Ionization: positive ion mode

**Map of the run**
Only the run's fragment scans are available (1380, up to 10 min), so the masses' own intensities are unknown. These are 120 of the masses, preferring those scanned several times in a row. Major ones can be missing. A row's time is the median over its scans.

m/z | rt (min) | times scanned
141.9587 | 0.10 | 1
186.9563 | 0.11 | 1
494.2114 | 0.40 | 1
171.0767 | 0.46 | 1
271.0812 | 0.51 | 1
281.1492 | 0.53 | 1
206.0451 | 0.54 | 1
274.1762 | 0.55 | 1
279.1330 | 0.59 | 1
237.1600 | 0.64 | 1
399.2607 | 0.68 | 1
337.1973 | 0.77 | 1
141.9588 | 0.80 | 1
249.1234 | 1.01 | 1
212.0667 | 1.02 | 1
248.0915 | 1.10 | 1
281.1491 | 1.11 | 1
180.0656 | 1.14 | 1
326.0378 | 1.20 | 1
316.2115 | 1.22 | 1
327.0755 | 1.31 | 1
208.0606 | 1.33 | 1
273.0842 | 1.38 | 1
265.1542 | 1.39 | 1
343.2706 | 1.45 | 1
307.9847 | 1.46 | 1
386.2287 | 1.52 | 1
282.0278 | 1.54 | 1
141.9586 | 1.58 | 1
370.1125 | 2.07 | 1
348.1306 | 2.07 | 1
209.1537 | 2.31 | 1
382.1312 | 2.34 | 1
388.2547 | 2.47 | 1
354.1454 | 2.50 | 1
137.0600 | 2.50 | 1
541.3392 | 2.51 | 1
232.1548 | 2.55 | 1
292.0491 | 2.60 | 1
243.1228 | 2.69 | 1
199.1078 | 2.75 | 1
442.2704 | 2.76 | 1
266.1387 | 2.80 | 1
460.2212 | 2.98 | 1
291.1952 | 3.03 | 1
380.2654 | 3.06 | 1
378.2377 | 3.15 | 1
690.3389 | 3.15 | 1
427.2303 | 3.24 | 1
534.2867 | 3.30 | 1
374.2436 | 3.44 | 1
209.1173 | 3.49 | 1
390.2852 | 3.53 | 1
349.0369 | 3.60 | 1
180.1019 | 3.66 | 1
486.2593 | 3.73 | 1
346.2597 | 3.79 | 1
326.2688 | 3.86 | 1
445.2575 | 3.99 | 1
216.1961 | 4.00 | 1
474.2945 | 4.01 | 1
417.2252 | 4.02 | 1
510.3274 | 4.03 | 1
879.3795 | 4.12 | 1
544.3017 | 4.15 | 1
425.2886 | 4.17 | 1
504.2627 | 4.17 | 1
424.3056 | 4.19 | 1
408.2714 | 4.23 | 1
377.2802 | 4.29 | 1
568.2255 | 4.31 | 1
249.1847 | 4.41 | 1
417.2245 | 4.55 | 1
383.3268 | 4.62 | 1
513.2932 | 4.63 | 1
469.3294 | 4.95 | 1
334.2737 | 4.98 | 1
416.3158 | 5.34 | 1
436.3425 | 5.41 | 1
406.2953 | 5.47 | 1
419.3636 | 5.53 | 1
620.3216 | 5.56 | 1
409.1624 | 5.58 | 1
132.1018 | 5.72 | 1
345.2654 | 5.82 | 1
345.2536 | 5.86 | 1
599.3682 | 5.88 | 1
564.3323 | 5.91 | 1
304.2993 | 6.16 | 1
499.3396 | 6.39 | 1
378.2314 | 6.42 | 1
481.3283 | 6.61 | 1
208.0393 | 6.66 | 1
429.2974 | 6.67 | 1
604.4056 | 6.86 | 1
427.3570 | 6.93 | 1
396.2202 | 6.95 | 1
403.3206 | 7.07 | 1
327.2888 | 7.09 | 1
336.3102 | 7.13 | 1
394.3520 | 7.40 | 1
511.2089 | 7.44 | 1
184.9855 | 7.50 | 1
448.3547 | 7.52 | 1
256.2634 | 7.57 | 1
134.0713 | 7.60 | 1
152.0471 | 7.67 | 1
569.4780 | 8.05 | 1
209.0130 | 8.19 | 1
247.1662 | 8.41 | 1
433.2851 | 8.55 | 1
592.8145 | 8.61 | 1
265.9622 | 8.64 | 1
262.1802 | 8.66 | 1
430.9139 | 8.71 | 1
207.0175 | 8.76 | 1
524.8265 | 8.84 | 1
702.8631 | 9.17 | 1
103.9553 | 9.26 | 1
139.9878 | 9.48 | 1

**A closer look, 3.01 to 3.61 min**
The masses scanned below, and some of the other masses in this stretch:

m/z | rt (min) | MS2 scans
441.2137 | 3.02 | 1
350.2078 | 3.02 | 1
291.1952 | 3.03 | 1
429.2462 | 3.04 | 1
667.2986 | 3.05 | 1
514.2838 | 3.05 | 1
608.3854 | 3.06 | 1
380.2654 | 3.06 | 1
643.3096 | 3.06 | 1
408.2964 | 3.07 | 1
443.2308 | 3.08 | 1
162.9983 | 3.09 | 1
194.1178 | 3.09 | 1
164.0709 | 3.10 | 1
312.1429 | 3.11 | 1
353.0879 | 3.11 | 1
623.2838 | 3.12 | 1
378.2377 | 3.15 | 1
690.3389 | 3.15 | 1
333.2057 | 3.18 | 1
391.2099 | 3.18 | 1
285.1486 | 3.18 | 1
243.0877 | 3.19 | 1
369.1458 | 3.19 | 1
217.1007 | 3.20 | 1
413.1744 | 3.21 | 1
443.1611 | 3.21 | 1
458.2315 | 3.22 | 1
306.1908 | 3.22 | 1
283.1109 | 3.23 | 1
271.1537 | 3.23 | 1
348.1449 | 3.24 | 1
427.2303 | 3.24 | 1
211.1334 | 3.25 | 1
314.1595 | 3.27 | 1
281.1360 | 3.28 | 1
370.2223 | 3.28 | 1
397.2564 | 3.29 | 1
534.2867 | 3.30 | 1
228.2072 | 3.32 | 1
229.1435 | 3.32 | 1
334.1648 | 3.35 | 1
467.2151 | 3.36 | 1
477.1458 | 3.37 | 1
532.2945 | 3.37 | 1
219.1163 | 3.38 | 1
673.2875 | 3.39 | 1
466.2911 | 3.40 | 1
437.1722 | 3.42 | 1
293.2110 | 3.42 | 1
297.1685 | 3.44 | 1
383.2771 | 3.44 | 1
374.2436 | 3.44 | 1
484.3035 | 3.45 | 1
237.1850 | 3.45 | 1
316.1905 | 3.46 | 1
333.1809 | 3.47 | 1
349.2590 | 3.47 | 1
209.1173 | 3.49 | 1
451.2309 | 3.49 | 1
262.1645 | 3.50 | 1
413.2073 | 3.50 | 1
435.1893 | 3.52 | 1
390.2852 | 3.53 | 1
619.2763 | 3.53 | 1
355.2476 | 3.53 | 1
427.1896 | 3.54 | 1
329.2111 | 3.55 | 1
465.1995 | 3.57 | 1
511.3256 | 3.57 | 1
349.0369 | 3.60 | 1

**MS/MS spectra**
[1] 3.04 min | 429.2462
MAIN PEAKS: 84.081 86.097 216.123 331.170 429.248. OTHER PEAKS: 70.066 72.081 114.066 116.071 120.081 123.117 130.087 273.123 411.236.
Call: Losses from the precursor: H2O to 411.236. Low-mass fragments fit 130.087 C6H12NO2+, 123.117 C9H15+, 120.081 C8H10N+, 116.071 C5H10NO2+, 114.066 C4H8N3O+, 86.097 C5H12N+, 84.081 C5H10N+, 72.081 C4H10N+, 70.066 C4H8N+. Commonly read as 120.081 (phenylalanine immonium), 86.097 (leucine or isoleucine immonium), 84.081 (lysine or pipecolate immonium), though other structures fit. No formula scored well. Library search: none.

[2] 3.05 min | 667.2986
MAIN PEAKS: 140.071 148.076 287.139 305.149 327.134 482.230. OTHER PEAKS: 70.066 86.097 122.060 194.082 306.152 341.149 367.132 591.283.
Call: C34H43N4O10+; most likely C34H42N4O10 as [M+H]+. No structure assigned. Confidence 0.76.
Structure candidates for C34H42N4O10 [M+H]+, most likely first:
- COC(=O)C1C(=O)c2c([nH]c(CC3NC(=O)C(C)=C3CCO)c2C)C1c1[nH]c(CC2NC(=O)C(C(O)CO)=C2C)c(C)c1CCC(=O)O (in silico) 0.07
- Cc1c(C=O)[nH]c(Cc2[nH]c3c(c2C)C(=O)C(C(=O)O)C3c2[nH]c(CC3NC(=O)C(C(O)CO)C3C)c(C)c2CCC(=O)O)c1CCO (in silico) 0.03
- none of these 0.90
Fragment ions:
- 591.283 = C32H39N4O7+ (C2H4O3 lost)
- 482.230 = C26H32N3O6+
- 341.149 = C19H21N2O4+
- 327.134 = C18H19N2O4+
- 305.149 = C16H21N2O4+
- 287.139 = C16H19N2O3+
- 194.082 = C10H12NO3+
- 148.076 = C9H10NO+
- 140.071 = C7H10NO2+
- 122.060 = C7H8NO+
- 86.097 = C5H12N+
- 70.066 = C4H8N+

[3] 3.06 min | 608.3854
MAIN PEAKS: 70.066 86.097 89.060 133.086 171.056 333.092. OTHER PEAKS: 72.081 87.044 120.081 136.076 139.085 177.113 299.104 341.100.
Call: Best ion formula, uncertain: C26H58NO14+. This scan alone may not settle the call. Confidence 0.76.
Fragment ions:
- 177.113 = C8H17O4+
- 133.086 = C6H13O3+
- 89.060 = C4H9O2+
- 87.044 = C4H7O2+

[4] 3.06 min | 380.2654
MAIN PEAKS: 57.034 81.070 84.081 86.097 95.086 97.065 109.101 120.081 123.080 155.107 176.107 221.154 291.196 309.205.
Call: Best ion formula, uncertain: C18H38NO7+. Confidence 0.78.
Fragment ions:
- 291.196 = C18H27O3+
- 176.107 = C11H14NO+
- 155.107 = C9H15O2+
- 123.080 = C8H11O+
- 109.101 = C8H13+
- 97.065 = C6H9O+
- 95.086 = C7H11+
- 81.070 = C6H9+
- 57.034 = C3H5O+

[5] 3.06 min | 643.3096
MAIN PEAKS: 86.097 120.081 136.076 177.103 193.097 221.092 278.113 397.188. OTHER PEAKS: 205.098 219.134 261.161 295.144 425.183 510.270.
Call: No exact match. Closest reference: Leu-enkephalin, CC(C)CC(NC(=O)C(Cc1ccccc1)NC(=O)CNC(=O)CNC(=O)C(N)Cc1ccc(O)cc1)C(=O)O ([M+H]+ 556.2766), shifted by +87.0320 (+C3H5NO2). (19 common, 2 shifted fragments) Likely C31H42N6O9, observed as [M+H]+. The link is tentative.
Fragment ions:
- 425.183 = C22H25N4O5+
- 295.144 = C18H19N2O2+
- 278.113 = C13H16N3O4+
- 261.161 = C15H21N2O2+
- 221.092 = C11H13N2O3+
- 219.134 = C9H19N2O4+
- 205.098 = C11H13N2O2+
- 193.097 = C10H13N2O2+
- 177.103 = C10H13N2O+
- 136.076 = C8H10NO+
- 120.081 = C8H10N+
- 86.097 = C5H12N+

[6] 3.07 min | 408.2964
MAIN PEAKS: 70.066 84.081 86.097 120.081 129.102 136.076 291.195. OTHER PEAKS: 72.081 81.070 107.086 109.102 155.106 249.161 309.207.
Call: Formula candidates: C20H42NO7+ 0.54. Under C20H42NO7+: assigned product ions: 309.207 C18H29O4+, 291.195 C18H27O3+, 155.106 C9H15O2+, 109.102 C8H13+, 107.086 C8H11+, 81.070 C6H9+. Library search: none.

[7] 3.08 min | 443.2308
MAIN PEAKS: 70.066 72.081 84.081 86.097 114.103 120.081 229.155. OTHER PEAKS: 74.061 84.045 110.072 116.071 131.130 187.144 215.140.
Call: Low-mass fragments fit 131.130 C5H15N4+, 120.081 C8H10N+, 116.071 C5H10NO2+, 86.097 C5H12N+, 84.081 C5H10N+, 84.045 C4H6NO+, 74.061 C3H8NO+, 72.081 C4H10N+, 70.066 C4H8N+. Commonly read as 120.081 (phenylalanine immonium), 86.097 (leucine or isoleucine immonium), 84.081 (lysine or pipecolate immonium), though other structures fit. No formula scored well. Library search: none.

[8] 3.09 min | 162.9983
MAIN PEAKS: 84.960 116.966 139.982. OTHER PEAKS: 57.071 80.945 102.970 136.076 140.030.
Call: Reads as inorganic or metal-containing ion. Confidence 0.80.

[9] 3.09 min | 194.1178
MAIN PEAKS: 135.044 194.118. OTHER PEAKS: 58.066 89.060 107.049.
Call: [M]+ of C11H16NO2; best candidate, uncertain: (4-carboxyphenyl)methyl-trimethylazanium, C[N+](C)(C)Cc1ccc(C(=O)O)cc1. Confidence 0.58.
Structure candidates for C11H16NO2 [M]+, most likely first:
- (4-carboxyphenyl)methyl-trimethylazanium, C[N+](C)(C)Cc1ccc(C(=O)O)cc1 0.58
- (3-carboxyphenyl)methyl-trimethylazanium, C[N+](C)(C)Cc1cccc(C(=O)O)c1 0.06
- none of these 0.36
Fragment ions:
- 194.118 = precursor
- 135.044 = C8H7O2+ (C3H9N lost)
- 107.049 = C7H7O+ (C4H9NO lost)
- 58.066 = C3H8N+

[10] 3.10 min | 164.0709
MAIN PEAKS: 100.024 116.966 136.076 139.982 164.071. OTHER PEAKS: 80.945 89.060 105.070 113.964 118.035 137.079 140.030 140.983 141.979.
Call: Composition C9H10NO2+; not identified further. Another ion of the same compound would help confirm this.

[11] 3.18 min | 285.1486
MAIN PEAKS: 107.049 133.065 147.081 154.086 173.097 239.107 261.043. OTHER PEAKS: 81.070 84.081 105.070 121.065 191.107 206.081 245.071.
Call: C18H21O3+; most likely C18H20O3 as [M+H]+. No structure assigned. Confidence 0.81.
Structure candidates, most likely first:
- CC1c2cc(CCCO)ccc2OC1c1ccc(O)cc1 as [M+H]+ 0.07
- Enterodiol, OCC(Cc1cccc(O)c1)C(CO)Cc1cccc(O)c1 as [M+H-H2O]+ 0.05
- none of these 0.88
Fragment ions:
- 239.107 = C16H15O2+ (C2H6O lost)
- 191.107 = C12H15O2+ (C6H6O lost)
- 173.097 = C12H13O+
- 147.081 = C10H11O+
- 133.065 = C9H9O+
- 121.065 = C8H9O+
- 107.049 = C7H7O+
- 105.070 = C8H9+
- 81.070 = C6H9+

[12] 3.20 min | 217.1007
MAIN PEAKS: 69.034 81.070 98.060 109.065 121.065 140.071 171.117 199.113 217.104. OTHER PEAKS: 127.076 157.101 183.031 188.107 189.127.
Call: Low-mass fragments fit 140.071 C7H10NO2+, 127.076 C7H11O2+, 98.060 C5H8NO+, 81.070 C6H9+, 69.034 C4H5O+. Formula candidates: C9H17N2O2S+ 0.34. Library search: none.

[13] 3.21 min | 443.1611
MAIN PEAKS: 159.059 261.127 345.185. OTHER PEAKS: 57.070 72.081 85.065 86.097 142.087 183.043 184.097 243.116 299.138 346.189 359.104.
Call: C16H32N2O8PS+; most likely C16H31N2O8PS as [M+H]+. No structure assigned. Confidence 0.92. Likely class: Carboxylic acids and derivatives.
Fragment ions:
- 359.104 = C11H24N2O7PS+ (C5H8O lost)
- 345.185 = C16H29N2O4S+ (H3PO4 lost)
- 299.138 = C10H24N2O6P+
- 261.127 = C11H21N2O3S+
- 243.116 = C11H19N2O2S+
- 184.097 = C9H14NO3+
- 159.059 = C6H11N2OS+
- 142.087 = C7H12NO2+
- 86.097 = C5H12N+
- 85.065 = C5H9O+
- 72.081 = C4H10N+
- 57.070 = C4H9+

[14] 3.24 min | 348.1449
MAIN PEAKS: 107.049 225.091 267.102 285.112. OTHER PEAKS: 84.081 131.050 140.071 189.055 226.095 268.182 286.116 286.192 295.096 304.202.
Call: C18H22NO6+; most likely C18H18O6 as [M+NH4]+. No structure assigned. Confidence 0.98.
Fragment ions:
- 295.096 = C18H15O4+ (2 H2O + NH3 lost)
- 285.112 = C17H17O4+ (CH5NO2 lost)
- 267.102 = C17H15O3+
- 225.091 = C15H13O2+
- 189.055 = C11H9O3+
- 131.050 = C9H7O+
- 107.049 = C7H7O+

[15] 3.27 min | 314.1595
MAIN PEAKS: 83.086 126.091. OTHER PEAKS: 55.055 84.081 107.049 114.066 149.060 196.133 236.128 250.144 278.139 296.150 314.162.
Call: Composition C15H24NO6+; not identified further. Confidence 0.97. Likely class: Carboxylic acids and derivatives.
Fragment ions:
- 314.162 = precursor
- 296.150 = C15H22NO5+ (H2O lost)
- 278.139 = C15H20NO4+ (2 H2O lost)
- 250.144 = C14H20NO3+ (CH2O2 + H2O lost)
- 236.128 = C13H18NO3+ (C2H6O3 lost)
- 149.060 = C9H9O2+
- 126.091 = C7H12NO+
- 107.049 = C7H7O+
- 84.081 = C5H10N+
- 83.086 = C6H11+
- 55.055 = C4H7+

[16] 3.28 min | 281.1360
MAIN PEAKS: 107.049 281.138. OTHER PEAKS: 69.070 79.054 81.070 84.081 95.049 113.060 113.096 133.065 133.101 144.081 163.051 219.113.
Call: Low-mass fragments fit 144.081 C10H10N+, 113.060 C6H9O2+, 84.081 C5H10N+, 81.070 C6H9+, 79.054 C6H7+, 69.070 C5H9+. Commonly read as 84.081 (lysine or pipecolate immonium), though other structures fit. No formula scored well. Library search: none.

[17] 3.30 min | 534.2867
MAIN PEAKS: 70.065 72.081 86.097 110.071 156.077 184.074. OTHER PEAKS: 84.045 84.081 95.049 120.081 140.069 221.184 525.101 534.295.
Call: Low-mass fragments fit 120.081 C8H10N+, 110.071 C5H8N3+, 95.049 C6H7O+, 86.097 C5H12N+, 84.081 C5H10N+, 84.045 C4H6NO+, 72.081 C4H10N+, 70.065 C4H8N+. Commonly read as 110.071 (histidine immonium), 70.065 (proline immonium), though other structures fit. No formula scored well. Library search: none.

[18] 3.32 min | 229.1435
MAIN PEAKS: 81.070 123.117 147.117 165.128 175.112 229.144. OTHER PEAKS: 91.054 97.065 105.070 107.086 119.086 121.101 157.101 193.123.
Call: [M+H]+ of C12H20O4. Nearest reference: FA 12:2;O2; the fit is partial. Only the carbons, unsaturation and extra oxygens of the chain are known.
Fragment ions:
- 229.144 = precursor
- 193.123 = C12H17O2+ (2 H2O lost)
- 175.112 = C12H15O+ (3 H2O lost)
- 165.128 = C11H17O+ (CH2O2 + H2O lost)
- 157.101 = C12H13+
- 147.117 = C11H15+
- 123.117 = C9H15+
- 121.101 = C9H13+
- 119.086 = C9H11+
- 107.086 = C8H11+
- 105.070 = C8H9+
- 97.065 = C6H9O+
- 91.054 = C7H7+
- 81.070 = C6H9+

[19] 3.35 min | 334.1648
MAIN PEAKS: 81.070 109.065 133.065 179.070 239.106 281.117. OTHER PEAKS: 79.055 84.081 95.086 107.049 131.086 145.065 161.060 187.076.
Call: C18H24NO5+; most likely C18H20O5 as [M+NH4]+. No structure assigned. Confidence 0.97.
Fragment ions:
- 281.117 = C18H17O3+ (2 H2O + NH3 lost)
- 239.106 = C16H15O2+
- 187.076 = C12H11O2+
- 179.070 = C10H11O3+
- 161.060 = C10H9O2+
- 145.065 = C10H9O+
- 133.065 = C9H9O+
- 131.086 = C10H11+
- 109.065 = C7H9O+
- 107.049 = C7H7O+
- 95.086 = C7H11+
- 81.070 = C6H9+
- 79.055 = C6H7+

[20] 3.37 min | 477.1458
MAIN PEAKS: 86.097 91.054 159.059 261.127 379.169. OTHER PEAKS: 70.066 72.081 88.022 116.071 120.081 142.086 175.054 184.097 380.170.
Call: C19H30N2O8PS+; most likely C19H29N2O8PS as [M+H]+. No structure assigned. Confidence 0.96. Likely class: Carboxylic acids and derivatives.
Structure candidates for C19H29N2O8PS [M+H]+, most likely first:
- CC(C)(COP(=O)(O)O)C(O)C(=O)NCCC(=O)NCCSC(=O)Cc1ccccc1 (in silico) 0.22
- none of these 0.78
Fragment ions:
- 379.169 = C19H27N2O4S+ (H3PO4 lost)
- 184.097 = C9H14NO3+
- 159.059 = C6H11N2OS+
- 142.086 = C7H12NO2+
- 120.081 = C8H10N+
- 116.071 = C5H10NO2+
- 91.054 = C7H7+
- 88.022 = C3H6NS+
- 86.097 = C5H12N+
- 72.081 = C4H10N+
- 70.066 = C4H8N+

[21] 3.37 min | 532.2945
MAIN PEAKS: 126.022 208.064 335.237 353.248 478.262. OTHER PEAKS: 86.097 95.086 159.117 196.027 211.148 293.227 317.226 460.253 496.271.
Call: C26H46NO8S+; most likely C26H45NO8S as [M+H]+. No structure assigned. Confidence 0.97. Likely class: Steroids and steroid derivatives.
Structure candidates for C26H45NO8S [M+H]+, most likely first:
- CC(CCC(=O)NCCS(=O)(=O)O)C1CCC2(O)C3C(O)CC4CC(O)CC(O)C4(C)C3CCC12C 0.04
- CC(CCC(=O)NCCS(=O)(=O)O)C1CCC2C3C(O)C(O)C4CC(O)CCC4(C)C3CC(O)C12C (in silico) 0.03
- CC(CCC(=O)NCCS(=O)(=O)O)C1C(O)CC2C3C(O)C(O)C4CC(O)CCC4(C)C3CCC21C (in silico) 0.03
- none of these 0.90
Fragment ions:
- 496.271 = C26H42NO6S+ (2 H2O lost)
- 478.262 = C26H40NO5S+ (3 H2O lost)
- 460.253 = C26H38NO4S+
- 353.248 = C24H33O2+
- 335.237 = C24H31O+
- 317.226 = C24H29+
- 211.148 = C16H19+
- 208.064 = C7H14NO4S+
- 196.027 = C5H10NO5S+
- 159.117 = C12H15+
- 126.022 = C2H8NO3S+
- 95.086 = C7H11+
- 86.097 = C5H12N+

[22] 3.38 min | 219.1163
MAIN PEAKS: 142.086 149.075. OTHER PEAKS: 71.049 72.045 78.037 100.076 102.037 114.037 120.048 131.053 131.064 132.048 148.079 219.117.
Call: Composition C9H19N2O2S+; not identified further. Confidence 0.98. Likely class: Carboxylic acids and derivatives.
Fragment ions:
- 219.117 = precursor
- 149.075 = C5H13N2OS+ (C4H6O lost)
- 142.086 = C7H12NO2+ (C2H7NS lost)
- 132.048 = C5H10NOS+ (C4H9NO lost)
- 131.064 = C5H11N2S+ (C4H8O2 lost)
- 120.048 = C4H10NOS+ (C5H9NO lost)
- 114.037 = C5H8NS+
- 102.037 = C4H8NS+
- 100.076 = C5H10NO+
- 78.037 = C2H8NS+
- 72.045 = C3H6NO+
- 71.049 = C4H7O+

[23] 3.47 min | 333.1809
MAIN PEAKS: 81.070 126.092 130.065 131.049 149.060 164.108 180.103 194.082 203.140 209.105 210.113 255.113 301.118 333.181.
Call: Level 4: C18H24N2O4 | [M+H]+.
Fragment ions:
- 333.181 = precursor
- 255.113 = C15H15N2O2+
- 210.113 = C11H16NO3+
- 209.105 = C11H15NO3+•
- 203.140 = C9H19N2O3+
- 194.082 = C10H12NO3+
- 180.103 = C10H14NO2+
- 164.108 = C10H14NO+
- 149.060 = C9H9O2+
- 131.049 = C9H7O+
- 130.065 = C9H8N+
- 126.092 = C7H12NO+
- 81.070 = C6H9+

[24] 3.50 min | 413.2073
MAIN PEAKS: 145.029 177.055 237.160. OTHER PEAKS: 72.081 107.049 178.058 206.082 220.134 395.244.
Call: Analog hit: Diferuloyl putrescine | COc1cc(C=CC(=O)NCCCCNC(=O)C=Cc2ccc(O)c(OC)c2)ccc1O | [M+H]+ | delta -27.9949 | -CO. (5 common, 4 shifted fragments) That gives C23H28N2O5 ([M+H]+). Treat the relationship as a lead only.
Fragment ions:
- 237.160 = C13H21N2O2+
- 220.134 = C13H18NO2+
- 177.055 = C10H9O3+
- 145.029 = C9H5O2+

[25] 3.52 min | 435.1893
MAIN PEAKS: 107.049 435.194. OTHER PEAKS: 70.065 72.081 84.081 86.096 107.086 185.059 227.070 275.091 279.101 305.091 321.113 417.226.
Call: Appears at about the same time as scan 24, and together they fit one molecule, C23H28N2O5, as [M+H]+ there and [M+Na]+ here. Without that clue: Low-mass fragments fit 107.086 C8H11+, 86.096 C5H12N+, 84.081 C5H10N+, 72.081 C4H10N+, 70.065 C4H8N+. Commonly read as 86.096 (leucine or isoleucine immonium), 84.081 (lysine or pipecolate immonium), though other structures fit. No formula scored well. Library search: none.

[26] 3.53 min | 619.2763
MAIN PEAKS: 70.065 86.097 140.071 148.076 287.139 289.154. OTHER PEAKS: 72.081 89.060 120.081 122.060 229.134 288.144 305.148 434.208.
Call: C33H39N4O8+; most likely C33H38N4O8 as [M+H]+. No structure assigned. Confidence 0.90. Likely class: Tetrapyrroles and derivatives.
Structure candidates for C33H38N4O8 [M+H]+, most likely first:
- C=CC1=C(C)C(Cc2[nH]c(C3c4[nH]c(CC5NC(=O)C(C)=C5CCO)c(C)c4C(=O)C3C(=O)O)c(CCC(=O)O)c2C)NC1=O (in silico) 0.19
- none of these 0.81
Fragment ions:
- 434.208 = C25H28N3O4+
- 289.154 = C16H21N2O3+
- 287.139 = C16H19N2O3+
- 229.134 = C14H17N2O+
- 148.076 = C9H10NO+
- 140.071 = C7H10NO2+
- 122.060 = C7H8NO+
- 120.081 = C8H10N+
- 86.097 = C5H12N+
- 72.081 = C4H10N+
- 70.065 = C4H8N+

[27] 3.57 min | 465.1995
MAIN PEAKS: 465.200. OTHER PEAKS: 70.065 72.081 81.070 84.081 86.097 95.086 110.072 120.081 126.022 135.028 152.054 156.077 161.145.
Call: C24H30N2NaO6+; most likely C24H30N2O6 as [M+Na]+. No structure assigned. Confidence 0.91. Likely class: Cinnamic acids and derivatives. Another ion of the same compound would help confirm this.
Fragment ions:
- 465.200 = precursor
- 120.081 = C8H10N+
- 95.086 = C7H11+
- 86.097 = C5H12N+
- 84.081 = C5H10N+
- 81.070 = C6H9+
- 72.081 = C4H10N+
- 70.065 = C4H8N+

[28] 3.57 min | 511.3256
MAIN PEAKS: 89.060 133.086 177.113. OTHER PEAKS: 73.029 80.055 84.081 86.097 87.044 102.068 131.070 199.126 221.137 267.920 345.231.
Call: Low-mass fragments fit 133.086 C6H13O3+, 89.060 C4H9O2+, 87.044 C4H7O2+, 86.097 C5H12N+, 84.081 C5H10N+, 73.029 C3H5O2+. Commonly read as 133.086 (polyethylene glycol unit), 89.060 (polyethylene glycol unit), though other structures fit. No formula scored well. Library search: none.

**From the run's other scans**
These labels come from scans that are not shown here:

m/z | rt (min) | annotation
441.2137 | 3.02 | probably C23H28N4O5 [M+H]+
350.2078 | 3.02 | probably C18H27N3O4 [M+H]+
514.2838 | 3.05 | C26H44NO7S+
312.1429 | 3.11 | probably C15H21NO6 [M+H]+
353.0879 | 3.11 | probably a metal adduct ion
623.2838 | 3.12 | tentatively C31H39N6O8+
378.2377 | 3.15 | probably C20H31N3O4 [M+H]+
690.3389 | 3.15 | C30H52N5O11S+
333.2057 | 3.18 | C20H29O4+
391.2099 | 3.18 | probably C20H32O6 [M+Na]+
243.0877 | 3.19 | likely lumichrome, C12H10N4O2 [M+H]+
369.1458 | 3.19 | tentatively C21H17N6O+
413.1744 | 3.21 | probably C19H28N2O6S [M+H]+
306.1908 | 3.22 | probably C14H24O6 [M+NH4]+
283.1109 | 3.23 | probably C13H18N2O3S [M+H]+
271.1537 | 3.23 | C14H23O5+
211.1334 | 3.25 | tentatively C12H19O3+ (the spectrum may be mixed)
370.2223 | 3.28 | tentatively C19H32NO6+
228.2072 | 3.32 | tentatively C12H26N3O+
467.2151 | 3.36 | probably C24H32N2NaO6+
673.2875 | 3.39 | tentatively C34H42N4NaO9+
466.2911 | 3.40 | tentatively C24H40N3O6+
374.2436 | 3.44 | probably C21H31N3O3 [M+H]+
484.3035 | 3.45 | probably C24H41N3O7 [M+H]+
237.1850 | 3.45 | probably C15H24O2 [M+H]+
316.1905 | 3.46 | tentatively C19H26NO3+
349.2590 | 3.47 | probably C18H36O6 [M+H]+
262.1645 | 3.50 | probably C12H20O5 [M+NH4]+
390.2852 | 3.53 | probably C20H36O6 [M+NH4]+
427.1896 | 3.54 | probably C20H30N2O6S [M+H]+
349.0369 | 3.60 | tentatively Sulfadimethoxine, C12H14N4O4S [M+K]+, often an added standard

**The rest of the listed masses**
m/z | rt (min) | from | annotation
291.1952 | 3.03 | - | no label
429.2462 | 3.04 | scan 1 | no label
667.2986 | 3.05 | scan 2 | probably C34H42N4O10 [M+H]+
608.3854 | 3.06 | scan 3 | tentatively C26H58NO14+
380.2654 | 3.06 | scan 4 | tentatively C18H38NO7+
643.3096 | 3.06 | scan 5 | probably C31H42N6O9 [M+H]+
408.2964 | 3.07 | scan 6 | no label
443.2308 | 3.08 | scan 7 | no label
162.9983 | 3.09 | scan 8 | probably an inorganic or metal-containing ion
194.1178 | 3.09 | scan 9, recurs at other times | tentatively (4-carboxyphenyl)methyl-trimethylazanium, C11H16NO2 [M]+, usually a lab contaminant (perhaps background, or a peak's tail)
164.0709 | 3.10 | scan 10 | probably C9H10NO2+
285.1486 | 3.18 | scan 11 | probably C18H20O3 [M+H]+
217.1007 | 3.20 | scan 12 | no label
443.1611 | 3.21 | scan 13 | probably C16H31N2O8PS [M+H]+
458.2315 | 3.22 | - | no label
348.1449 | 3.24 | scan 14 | probably C18H18O6 [M+NH4]+
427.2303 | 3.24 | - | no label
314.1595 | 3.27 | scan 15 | C15H24NO6+
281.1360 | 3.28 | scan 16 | no label
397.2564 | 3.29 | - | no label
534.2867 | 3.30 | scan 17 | no label
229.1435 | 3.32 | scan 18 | tentatively FA 12:2;O2 or an isomer, C12H20O4 [M+H]+
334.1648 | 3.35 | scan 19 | probably C18H20O5 [M+NH4]+
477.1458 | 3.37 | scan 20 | probably C19H29N2O8PS [M+H]+
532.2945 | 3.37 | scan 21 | probably C26H45NO8S [M+H]+
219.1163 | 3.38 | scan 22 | C9H19N2O2S+
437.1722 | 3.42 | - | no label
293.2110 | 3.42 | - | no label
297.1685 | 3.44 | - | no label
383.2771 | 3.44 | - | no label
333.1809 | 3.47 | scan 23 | probably C18H24N2O4 [M+H]+
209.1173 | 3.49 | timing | probably [M+H-2H2O]+ of the molecule that gives 262.1645 (C12H20O5)
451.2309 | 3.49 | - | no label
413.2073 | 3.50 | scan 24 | probably C23H28N2O5 [M+H]+
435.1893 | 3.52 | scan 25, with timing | probably [M+Na]+ of the molecule that gives 413.2073 (C23H28N2O5)
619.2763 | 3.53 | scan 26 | probably C33H38N4O8 [M+H]+
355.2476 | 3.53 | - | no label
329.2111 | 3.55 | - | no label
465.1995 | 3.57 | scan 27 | probably C24H30N2O6 [M+Na]+
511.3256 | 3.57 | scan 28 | no label

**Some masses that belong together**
- At 3.50 min, 2 masses probably come from one molecule, C12H20O5: 262.1645 [M+NH4]+ and 209.1173 [M+H-2H2O]+.
- At 3.50 min, 2 masses probably come from one molecule, C23H28N2O5: 413.2073 [M+H]+ and 435.1893 [M+Na]+.